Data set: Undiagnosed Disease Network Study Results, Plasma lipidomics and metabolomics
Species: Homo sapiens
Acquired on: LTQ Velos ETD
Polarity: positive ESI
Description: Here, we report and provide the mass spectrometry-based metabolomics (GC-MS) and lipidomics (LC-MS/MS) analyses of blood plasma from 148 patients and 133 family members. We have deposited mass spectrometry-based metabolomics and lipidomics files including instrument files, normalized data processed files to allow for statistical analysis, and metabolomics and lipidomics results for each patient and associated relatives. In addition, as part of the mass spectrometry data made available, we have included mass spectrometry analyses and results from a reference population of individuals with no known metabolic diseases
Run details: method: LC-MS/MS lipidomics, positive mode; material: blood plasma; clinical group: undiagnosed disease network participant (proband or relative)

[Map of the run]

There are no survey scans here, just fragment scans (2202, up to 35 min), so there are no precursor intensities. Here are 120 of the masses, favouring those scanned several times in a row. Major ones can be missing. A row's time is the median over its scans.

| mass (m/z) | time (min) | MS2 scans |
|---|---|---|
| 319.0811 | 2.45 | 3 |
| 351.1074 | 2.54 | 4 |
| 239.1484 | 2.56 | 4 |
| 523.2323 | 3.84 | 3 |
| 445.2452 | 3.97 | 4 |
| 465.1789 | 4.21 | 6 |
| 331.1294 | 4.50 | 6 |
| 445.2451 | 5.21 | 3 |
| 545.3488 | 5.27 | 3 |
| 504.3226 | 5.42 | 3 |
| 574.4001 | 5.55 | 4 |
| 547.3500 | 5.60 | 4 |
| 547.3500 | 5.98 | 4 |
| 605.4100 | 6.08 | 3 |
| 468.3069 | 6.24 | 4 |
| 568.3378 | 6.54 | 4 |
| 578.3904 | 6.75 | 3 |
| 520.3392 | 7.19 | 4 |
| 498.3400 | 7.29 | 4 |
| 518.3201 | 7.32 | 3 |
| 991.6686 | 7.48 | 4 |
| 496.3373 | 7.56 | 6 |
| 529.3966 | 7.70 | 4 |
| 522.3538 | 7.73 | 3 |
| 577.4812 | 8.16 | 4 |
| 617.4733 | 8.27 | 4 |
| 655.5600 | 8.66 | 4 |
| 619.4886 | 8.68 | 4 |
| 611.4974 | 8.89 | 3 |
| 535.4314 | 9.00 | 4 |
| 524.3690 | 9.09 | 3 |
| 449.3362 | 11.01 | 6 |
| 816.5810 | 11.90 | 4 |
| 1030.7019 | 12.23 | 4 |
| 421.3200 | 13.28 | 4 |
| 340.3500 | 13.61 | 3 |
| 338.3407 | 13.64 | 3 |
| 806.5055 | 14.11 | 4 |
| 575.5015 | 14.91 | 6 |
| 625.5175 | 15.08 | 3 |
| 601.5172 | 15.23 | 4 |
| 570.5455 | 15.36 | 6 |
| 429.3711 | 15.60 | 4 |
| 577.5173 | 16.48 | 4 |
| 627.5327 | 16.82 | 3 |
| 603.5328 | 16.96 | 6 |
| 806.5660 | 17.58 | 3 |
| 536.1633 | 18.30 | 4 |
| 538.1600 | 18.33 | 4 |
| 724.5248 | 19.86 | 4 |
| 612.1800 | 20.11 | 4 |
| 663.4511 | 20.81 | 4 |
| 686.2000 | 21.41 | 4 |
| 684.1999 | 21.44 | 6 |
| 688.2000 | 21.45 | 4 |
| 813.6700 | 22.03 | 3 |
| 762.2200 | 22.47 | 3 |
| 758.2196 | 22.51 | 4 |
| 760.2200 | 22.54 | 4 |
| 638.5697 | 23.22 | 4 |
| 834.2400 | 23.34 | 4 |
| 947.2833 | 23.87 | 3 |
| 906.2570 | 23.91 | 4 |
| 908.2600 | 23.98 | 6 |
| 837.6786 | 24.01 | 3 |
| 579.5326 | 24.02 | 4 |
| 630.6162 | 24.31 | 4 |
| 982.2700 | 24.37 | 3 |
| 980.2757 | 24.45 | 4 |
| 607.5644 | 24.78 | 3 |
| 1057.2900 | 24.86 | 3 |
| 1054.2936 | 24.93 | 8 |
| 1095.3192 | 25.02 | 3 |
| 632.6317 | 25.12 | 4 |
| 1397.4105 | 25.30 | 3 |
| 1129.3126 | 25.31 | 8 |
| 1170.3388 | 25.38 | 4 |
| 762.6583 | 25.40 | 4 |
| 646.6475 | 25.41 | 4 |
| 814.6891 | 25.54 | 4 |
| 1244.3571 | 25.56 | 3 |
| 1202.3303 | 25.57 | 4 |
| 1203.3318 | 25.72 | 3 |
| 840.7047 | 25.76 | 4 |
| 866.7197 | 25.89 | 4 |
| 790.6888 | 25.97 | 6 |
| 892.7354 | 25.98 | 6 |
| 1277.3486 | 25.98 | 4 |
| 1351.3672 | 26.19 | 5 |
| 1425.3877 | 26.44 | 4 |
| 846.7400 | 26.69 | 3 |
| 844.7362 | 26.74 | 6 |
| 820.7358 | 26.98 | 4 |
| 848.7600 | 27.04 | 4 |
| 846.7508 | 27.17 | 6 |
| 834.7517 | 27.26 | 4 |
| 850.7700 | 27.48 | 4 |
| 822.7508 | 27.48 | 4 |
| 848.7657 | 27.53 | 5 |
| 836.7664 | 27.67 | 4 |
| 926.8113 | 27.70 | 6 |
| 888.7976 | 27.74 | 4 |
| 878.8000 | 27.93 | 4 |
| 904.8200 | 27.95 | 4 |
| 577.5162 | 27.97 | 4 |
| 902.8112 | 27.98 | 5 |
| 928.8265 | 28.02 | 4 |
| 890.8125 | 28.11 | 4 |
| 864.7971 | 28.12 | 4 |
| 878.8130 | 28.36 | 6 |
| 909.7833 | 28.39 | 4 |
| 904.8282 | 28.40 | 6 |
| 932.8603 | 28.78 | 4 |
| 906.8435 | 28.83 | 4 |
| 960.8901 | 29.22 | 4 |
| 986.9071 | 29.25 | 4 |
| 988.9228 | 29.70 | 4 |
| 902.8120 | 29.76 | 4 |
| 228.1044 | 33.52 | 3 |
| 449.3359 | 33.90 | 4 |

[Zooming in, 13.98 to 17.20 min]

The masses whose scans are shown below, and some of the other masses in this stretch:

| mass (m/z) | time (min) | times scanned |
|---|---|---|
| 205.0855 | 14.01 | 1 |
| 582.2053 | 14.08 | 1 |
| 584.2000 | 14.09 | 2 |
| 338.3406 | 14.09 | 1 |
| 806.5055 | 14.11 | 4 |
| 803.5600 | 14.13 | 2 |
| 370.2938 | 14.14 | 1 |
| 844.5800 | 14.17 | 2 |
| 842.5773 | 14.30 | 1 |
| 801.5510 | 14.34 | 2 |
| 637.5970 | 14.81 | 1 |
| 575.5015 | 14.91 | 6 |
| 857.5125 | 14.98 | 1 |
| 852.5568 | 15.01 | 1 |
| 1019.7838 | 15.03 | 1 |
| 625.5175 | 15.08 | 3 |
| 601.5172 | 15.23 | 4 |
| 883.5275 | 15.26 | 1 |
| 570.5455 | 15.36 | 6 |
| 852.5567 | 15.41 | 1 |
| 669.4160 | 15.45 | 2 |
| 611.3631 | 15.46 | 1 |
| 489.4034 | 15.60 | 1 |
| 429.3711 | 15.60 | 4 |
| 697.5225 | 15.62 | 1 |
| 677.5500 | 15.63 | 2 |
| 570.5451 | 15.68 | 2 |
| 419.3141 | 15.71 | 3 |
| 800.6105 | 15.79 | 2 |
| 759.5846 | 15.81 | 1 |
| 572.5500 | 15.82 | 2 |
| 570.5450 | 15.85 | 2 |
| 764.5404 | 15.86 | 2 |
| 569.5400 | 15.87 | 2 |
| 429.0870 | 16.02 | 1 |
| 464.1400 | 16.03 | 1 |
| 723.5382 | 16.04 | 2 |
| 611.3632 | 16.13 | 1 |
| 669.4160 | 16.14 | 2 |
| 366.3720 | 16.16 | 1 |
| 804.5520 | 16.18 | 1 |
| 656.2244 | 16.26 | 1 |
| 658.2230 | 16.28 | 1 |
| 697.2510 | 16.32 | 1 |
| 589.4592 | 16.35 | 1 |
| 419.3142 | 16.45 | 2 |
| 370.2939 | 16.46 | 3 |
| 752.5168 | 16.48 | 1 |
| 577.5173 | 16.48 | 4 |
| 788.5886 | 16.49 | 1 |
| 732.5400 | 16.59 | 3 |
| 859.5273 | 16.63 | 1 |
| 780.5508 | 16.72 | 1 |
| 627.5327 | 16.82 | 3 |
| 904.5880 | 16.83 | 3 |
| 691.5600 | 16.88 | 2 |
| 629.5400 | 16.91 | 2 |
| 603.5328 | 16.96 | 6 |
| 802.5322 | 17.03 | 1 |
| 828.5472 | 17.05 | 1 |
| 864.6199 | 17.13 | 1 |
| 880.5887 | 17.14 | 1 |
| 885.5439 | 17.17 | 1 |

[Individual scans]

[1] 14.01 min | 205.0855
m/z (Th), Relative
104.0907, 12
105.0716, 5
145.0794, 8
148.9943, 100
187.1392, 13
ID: Best ion formula, uncertain: C12H13O3+. A better scan would help confirm this. Much of the strong signal is not assigned to this ion.

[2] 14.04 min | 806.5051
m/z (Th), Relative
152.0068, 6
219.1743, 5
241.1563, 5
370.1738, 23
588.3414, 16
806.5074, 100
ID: Tentatively CC(C)Cc1cc(Cn2c(=O)n(Cc3cc(CC(C)C)c(O)c(C(C)(C)C)c3)c(=O)n(Cc3cc(CC(C)C)c(O)c(C(C)(C)C)c3)c2=O)cc(C(C)(C)C)c1O or a related isomer (C48H69N3O6, [M+Na]+). Class: Benzene and substituted derivatives.
Fragment ions: m/z 152.0068 C3H3N3NaO3+; m/z 219.1743 C15H23O+; m/z 241.1563 C15H22NaO+; m/z 806.5074 C48H69N3NaO6+ (precursor)

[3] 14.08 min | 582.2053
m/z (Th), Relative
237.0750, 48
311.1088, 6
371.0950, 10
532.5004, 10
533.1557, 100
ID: Tentative formulas, best first: C25H38NNaO11P+, score 0.08. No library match.

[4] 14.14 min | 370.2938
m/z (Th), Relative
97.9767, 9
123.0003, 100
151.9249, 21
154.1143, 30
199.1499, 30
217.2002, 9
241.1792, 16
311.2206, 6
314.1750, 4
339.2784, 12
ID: Best ion formula, uncertain: C21H40NO4+. A better scan would help confirm this. Much of the strong signal is not assigned to this ion.

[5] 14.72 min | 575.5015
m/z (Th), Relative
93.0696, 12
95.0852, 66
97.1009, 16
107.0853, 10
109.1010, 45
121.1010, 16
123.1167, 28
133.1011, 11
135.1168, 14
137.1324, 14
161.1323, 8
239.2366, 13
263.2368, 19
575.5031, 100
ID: Composition C37H67O4+; not identified further. Class: Glycerolipids.
Fragment ions: m/z 93.0696 C7H9+; m/z 95.0852 C7H11+; m/z 97.1009 C7H13+; m/z 107.0853 C8H11+; m/z 109.1010 C8H13+; m/z 121.1010 C9H13+; m/z 123.1167 C9H15+; m/z 133.1011 C10H13+; m/z 135.1168 C10H15+; m/z 137.1324 C10H17+; m/z 161.1323 C12H17+; m/z 239.2366 C16H31O+; m/z 263.2368 C18H31O+; m/z 575.5031 C37H67O4+ (precursor)

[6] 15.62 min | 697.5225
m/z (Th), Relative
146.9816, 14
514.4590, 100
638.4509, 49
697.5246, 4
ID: Lipid SM 32:1;O2 (C37H75N2O6P, [M+Na]+); chains and positions are not fixed.
Fragment ions: m/z 146.9816 C2H5NaO4P+; m/z 638.4509 C34H66NNaO6P+ (C3H9N lost); m/z 697.5246 C37H75N2NaO6P+ (precursor)

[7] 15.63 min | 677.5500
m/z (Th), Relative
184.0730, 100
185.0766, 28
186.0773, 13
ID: Likely inorganic or metal-containing ion. A better scan would help confirm this.

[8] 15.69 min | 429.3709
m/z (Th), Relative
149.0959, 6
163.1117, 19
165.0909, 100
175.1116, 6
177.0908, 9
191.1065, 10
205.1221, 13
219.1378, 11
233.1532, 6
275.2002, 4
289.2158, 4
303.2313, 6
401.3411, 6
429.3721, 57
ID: Composition C29H49O2+; not identified further. Class: Prenol lipids.
Fragment ions: m/z 149.0959 C10H13O+; m/z 163.1117 C11H15O+; m/z 165.0909 C10H13O2+; m/z 175.1116 C12H15O+; m/z 177.0908 C11H13O2+; m/z 191.1065 C12H15O2+; m/z 205.1221 C13H17O2+; m/z 219.1378 C14H19O2+; m/z 233.1532 C15H21O2+; m/z 275.2002 C18H27O2+; m/z 289.2158 C19H29O2+; m/z 303.2313 C20H31O2+; m/z 401.3411 C27H45O2+ (C2H4 lost); m/z 429.3721 C29H49O2+ (precursor)

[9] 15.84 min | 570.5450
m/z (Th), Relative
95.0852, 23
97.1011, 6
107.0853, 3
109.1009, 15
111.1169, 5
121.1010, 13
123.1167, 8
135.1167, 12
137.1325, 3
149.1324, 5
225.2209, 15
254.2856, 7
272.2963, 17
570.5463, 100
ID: By mass alone: 149.1324 C11H17+, 137.1325 C10H17+, 135.1167 C10H15+, 123.1167 C9H15+, 121.1010 C9H13+, 111.1169 C8H15+, 109.1009 C8H13+, 107.0853 C8H11+, 97.1011 C7H13+, 95.0852 C7H11+. Formula: undetermined. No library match.

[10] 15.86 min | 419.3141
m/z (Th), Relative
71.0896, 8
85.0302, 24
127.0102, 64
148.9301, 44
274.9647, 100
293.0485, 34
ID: Best ion formula, uncertain: C26H43O4+. A better scan would help confirm this. Much of the strong signal is not assigned to this ion.

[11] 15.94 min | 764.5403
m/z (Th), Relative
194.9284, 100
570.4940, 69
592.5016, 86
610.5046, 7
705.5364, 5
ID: Best ion formula, uncertain: C40H79NO10P+. A better scan would help confirm this.

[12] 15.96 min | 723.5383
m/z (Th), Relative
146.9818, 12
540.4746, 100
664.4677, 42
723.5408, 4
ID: A weak lead: SM 34:2;O2, C39H77N2O6P, [M+Na]+.
Fragment ions: m/z 146.9818 C2H5NaO4P+; m/z 664.4677 C36H68NNaO6P+ (C3H9N lost); m/z 723.5408 C39H77N2NaO6P+ (precursor)

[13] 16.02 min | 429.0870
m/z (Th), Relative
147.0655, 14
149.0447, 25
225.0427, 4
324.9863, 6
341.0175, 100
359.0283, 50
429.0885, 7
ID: Likely siloxane background ion.

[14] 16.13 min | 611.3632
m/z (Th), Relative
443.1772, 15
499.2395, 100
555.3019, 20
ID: Best ion formula, uncertain: C40H52O3P+. Class: Benzene and substituted derivatives.
Chance of each structure for C40H51O3P [M+H]+: 0.10 CC(C)(C)c1ccc(OP(Oc2ccc(-c3ccccc3)cc2)Oc2ccc(C(C)(C)C)cc2C(C)(C)C)c(C(C)(C)C)c1 (in silico); 0.90 other
Fragment ions: m/z 443.1772 C28H28O3P+; m/z 499.2395 C32H36O3P+; m/z 555.3019 C36H44O3P+ (C4H8 lost)

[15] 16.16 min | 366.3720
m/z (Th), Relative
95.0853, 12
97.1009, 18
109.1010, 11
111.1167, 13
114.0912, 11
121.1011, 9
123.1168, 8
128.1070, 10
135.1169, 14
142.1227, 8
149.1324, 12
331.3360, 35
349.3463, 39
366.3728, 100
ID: Likely formula C24H47NO ([M+H]+, ion C24H48NO+). Class: Fatty Acyls.
Fragment ions: m/z 95.0853 C7H11+; m/z 97.1009 C7H13+; m/z 109.1010 C8H13+; m/z 111.1167 C8H15+; m/z 114.0912 C6H12NO+; m/z 121.1011 C9H13+; m/z 123.1168 C9H15+; m/z 128.1070 C7H14NO+; m/z 135.1169 C10H15+; m/z 142.1227 C8H16NO+; m/z 149.1324 C11H17+; m/z 331.3360 C24H43+ (H2O + NH3 lost); m/z 349.3463 C24H45O+ (NH3 lost); m/z 366.3728 C24H48NO+ (precursor)

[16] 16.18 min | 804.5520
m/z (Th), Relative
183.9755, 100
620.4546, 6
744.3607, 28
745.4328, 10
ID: Best ion formula, uncertain: C46H79NO8P+.

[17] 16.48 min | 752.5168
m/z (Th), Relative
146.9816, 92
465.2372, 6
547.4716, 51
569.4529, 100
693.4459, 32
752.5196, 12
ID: Likely formula C40H76NO8P ([M+Na]+, ion C40H76NNaO8P+). Class: Glycerophospholipids.
Fragment ions: m/z 146.9816 C2H5NaO4P+; m/z 465.2372 C23H39NaO6P+; m/z 693.4459 C37H67NaO8P+ (C3H9N lost); m/z 752.5196 C40H76NNaO8P+ (precursor)

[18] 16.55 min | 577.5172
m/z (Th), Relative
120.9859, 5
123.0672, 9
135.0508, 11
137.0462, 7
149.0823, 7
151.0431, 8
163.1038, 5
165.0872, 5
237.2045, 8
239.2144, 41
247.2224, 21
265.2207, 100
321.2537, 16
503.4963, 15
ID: Composition C37H69O4+; not identified further. A better scan would help confirm this. Much of the strong signal is not assigned to this ion.

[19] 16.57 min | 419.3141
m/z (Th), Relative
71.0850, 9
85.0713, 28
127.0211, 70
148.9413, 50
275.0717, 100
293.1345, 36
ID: Best ion formula, uncertain: C26H43O4+. A better scan would help confirm this. Much of the strong signal is not assigned to this ion.

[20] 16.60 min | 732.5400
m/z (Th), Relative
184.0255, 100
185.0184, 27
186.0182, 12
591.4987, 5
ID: Best ion formula, uncertain: C40H77NO8P+. The selected precursor is its M+2 isotope peak.

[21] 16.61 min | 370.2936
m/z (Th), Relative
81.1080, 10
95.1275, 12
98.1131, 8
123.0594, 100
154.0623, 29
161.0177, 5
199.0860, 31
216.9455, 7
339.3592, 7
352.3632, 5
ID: Best ion formula, uncertain: C21H40NO4+. A better scan would help confirm this. Much of the strong signal is not assigned to this ion.

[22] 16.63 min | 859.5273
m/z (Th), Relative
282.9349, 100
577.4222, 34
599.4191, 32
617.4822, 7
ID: Best ion formula, uncertain: C43H81NaO13P+. A better scan would help confirm this. Much of the strong signal is not assigned to this ion.

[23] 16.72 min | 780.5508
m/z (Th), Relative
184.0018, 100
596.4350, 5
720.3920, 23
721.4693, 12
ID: Probably PC 36:5, C44H78NO8P, as [M+H]+. A better scan would help confirm this.

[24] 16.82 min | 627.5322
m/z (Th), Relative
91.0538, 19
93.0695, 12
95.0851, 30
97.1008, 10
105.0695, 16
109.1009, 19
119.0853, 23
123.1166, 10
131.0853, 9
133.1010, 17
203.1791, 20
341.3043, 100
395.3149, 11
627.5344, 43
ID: Best ion formula, uncertain: C41H71O4+.
Fragment ions: m/z 91.0538 C7H7+; m/z 93.0695 C7H9+; m/z 95.0851 C7H11+; m/z 97.1008 C7H13+; m/z 105.0695 C8H9+; m/z 109.1009 C8H13+; m/z 119.0853 C9H11+; m/z 123.1166 C9H15+; m/z 131.0853 C10H11+; m/z 133.1010 C10H13+; m/z 203.1791 C15H23+; m/z 341.3043 C21H41O3+; m/z 395.3149 C24H43O4+; m/z 627.5344 C41H71O4+ (precursor)

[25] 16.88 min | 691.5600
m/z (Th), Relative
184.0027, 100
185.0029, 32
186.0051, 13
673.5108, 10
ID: Likely inorganic or metal-containing ion. A better scan would help confirm this.

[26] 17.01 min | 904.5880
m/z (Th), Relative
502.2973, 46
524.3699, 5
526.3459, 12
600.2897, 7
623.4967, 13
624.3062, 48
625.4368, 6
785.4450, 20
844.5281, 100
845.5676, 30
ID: Best ion formula, uncertain: C47H87NO13P+. A better scan would help confirm this.

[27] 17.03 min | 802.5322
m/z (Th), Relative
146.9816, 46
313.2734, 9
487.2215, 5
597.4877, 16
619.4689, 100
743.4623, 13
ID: Likely formula C44H78NO8P ([M+Na]+, ion C44H78NNaO8P+). Class: Glycerophospholipids.
Fragment ions: m/z 146.9816 C2H5NaO4P+; m/z 313.2734 C19H37O3+; m/z 487.2215 C25H37NaO6P+; m/z 743.4623 C41H69NaO8P+ (C3H9N lost)

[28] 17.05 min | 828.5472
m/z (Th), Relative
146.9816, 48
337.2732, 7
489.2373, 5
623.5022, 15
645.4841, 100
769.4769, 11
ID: Likely formula C46H80NO8P ([M+Na]+, ion C46H80NNaO8P+). Class: Glycerophospholipids.
Fragment ions: m/z 146.9816 C2H5NaO4P+; m/z 337.2732 C21H37O3+; m/z 769.4769 C43H71NaO8P+ (C3H9N lost)

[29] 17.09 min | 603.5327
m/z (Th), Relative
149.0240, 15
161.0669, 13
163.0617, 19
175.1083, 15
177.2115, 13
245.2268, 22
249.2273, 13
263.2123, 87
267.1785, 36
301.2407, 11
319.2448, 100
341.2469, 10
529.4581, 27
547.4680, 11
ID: Best ion formula, uncertain: C39H71O4+.

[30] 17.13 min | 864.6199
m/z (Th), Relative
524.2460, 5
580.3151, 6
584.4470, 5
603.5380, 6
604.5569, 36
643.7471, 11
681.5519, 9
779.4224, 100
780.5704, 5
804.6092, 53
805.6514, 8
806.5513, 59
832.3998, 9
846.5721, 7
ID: Best ion formula, uncertain: C46H90NO11S+. A better scan would help confirm this.
Fragment ions: m/z 580.3151 C27H50NO10S+; m/z 603.5380 C36H75O4S+; m/z 681.5519 C37H77O10+

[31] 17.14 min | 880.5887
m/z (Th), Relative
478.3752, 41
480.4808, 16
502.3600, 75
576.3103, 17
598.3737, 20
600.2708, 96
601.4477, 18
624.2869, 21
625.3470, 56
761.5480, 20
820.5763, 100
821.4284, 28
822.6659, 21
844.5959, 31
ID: Best ion formula, uncertain: C45H87NO13P+. A better scan would help confirm this.

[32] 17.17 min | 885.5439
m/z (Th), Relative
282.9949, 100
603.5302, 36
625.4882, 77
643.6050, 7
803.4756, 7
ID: Best ion formula, uncertain: C45H83NaO13P+. A better scan would help confirm this.

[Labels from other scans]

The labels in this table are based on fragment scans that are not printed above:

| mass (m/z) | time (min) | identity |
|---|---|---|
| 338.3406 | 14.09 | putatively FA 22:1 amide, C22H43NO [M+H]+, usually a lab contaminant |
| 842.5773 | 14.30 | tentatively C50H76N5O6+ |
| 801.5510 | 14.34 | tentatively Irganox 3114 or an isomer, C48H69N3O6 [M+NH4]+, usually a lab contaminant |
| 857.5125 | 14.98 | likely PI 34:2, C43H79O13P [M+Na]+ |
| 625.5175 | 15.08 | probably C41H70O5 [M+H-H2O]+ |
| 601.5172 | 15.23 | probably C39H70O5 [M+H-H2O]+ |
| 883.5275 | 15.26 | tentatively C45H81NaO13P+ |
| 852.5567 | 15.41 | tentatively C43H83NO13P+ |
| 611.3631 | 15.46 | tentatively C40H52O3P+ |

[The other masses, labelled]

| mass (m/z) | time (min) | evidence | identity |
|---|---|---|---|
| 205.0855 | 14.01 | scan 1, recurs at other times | tentatively C12H13O3+ (the spectrum may be mixed) (perhaps background, or a peak's tail) |
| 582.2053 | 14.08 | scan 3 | not assigned |
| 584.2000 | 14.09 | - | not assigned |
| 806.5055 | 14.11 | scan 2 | tentatively CC(C)Cc1cc(Cn2c(=O)n(Cc3cc(CC(C)C)c(O)c(C(C)(C)C)c3)c(=O)n(Cc3cc(CC(C)C)c(O)c(C(C)(C)C)c3)c2=O)cc(C(C)(C)C)c1O or an isomer, C48H69N3O6 [M+Na]+, usually a lab contaminant |
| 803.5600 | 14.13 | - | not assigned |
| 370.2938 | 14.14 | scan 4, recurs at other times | tentatively C21H40NO4+ (the spectrum may be mixed) (perhaps background, or a peak's tail) |
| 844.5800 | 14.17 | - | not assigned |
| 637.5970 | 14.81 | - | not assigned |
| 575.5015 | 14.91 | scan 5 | C37H67O4+ |
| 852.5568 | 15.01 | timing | probably [M+NH4]+ of the molecule that gives 857.5125 (likely PI 34:2) |
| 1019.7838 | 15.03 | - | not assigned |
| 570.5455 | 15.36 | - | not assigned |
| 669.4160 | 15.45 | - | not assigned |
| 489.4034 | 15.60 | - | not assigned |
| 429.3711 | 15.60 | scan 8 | C29H49O2+ |
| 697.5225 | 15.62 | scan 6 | SM 32:1;O2, C37H75N2O6P [M+Na]+ |
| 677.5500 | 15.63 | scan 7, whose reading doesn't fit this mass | not assigned |
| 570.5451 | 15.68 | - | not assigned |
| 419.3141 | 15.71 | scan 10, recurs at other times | tentatively C26H43O4+ (the spectrum may be mixed) (perhaps background, or a peak's tail) |
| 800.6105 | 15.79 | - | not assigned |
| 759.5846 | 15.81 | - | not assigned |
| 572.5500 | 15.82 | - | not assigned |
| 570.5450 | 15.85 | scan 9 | not assigned |
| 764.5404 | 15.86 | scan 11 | tentatively C40H79NO10P+ |
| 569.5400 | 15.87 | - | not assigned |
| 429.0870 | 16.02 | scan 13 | probably a siloxane background ion |
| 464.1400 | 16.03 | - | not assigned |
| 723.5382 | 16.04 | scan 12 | tentatively SM 34:2;O2, C39H77N2O6P [M+Na]+ |
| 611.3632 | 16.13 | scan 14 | tentatively C40H52O3P+ |
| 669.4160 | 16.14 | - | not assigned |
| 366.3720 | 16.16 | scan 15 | probably C24H47NO [M+H]+ |
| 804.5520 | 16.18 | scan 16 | tentatively C46H79NO8P+ |
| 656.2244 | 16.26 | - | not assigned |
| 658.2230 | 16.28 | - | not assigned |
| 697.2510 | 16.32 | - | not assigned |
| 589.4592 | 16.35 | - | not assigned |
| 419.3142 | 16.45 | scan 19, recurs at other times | tentatively C26H43O4+ (the spectrum may be mixed) (perhaps background, or a peak's tail) |
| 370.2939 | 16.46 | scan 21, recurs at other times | tentatively C21H40NO4+ (the spectrum may be mixed) (perhaps background, or a peak's tail) |
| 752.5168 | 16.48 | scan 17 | probably C40H76NO8P [M+Na]+ |
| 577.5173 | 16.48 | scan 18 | probably C37H69O4+ (the spectrum may be mixed) |
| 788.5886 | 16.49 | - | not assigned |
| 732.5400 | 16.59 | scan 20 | perhaps an isotope peak of C40H77NO8P+ |
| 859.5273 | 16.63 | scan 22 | tentatively C43H81NaO13P+ (the spectrum may be mixed) |
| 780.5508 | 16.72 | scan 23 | likely PC 36:5, C44H78NO8P [M+H]+ |
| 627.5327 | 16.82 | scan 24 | tentatively C41H71O4+ |
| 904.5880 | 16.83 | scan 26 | tentatively C47H87NO13P+ |
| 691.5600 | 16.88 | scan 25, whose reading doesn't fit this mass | not assigned |
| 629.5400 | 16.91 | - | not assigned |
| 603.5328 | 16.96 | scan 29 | tentatively C39H71O4+ |
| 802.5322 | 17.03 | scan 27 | probably C44H78NO8P [M+Na]+ |
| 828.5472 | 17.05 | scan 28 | probably C46H80NO8P [M+Na]+ |
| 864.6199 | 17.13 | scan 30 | tentatively C46H90NO11S+ |
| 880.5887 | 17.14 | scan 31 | tentatively C45H87NO13P+ |
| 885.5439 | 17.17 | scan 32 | tentatively C45H83NaO13P+ |

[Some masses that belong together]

- At 14.98 min, 2 masses probably come from one molecule, likely PI 34:2 (C43H79O13P): 857.5125 [M+Na]+ and 852.5568 [M+NH4]+.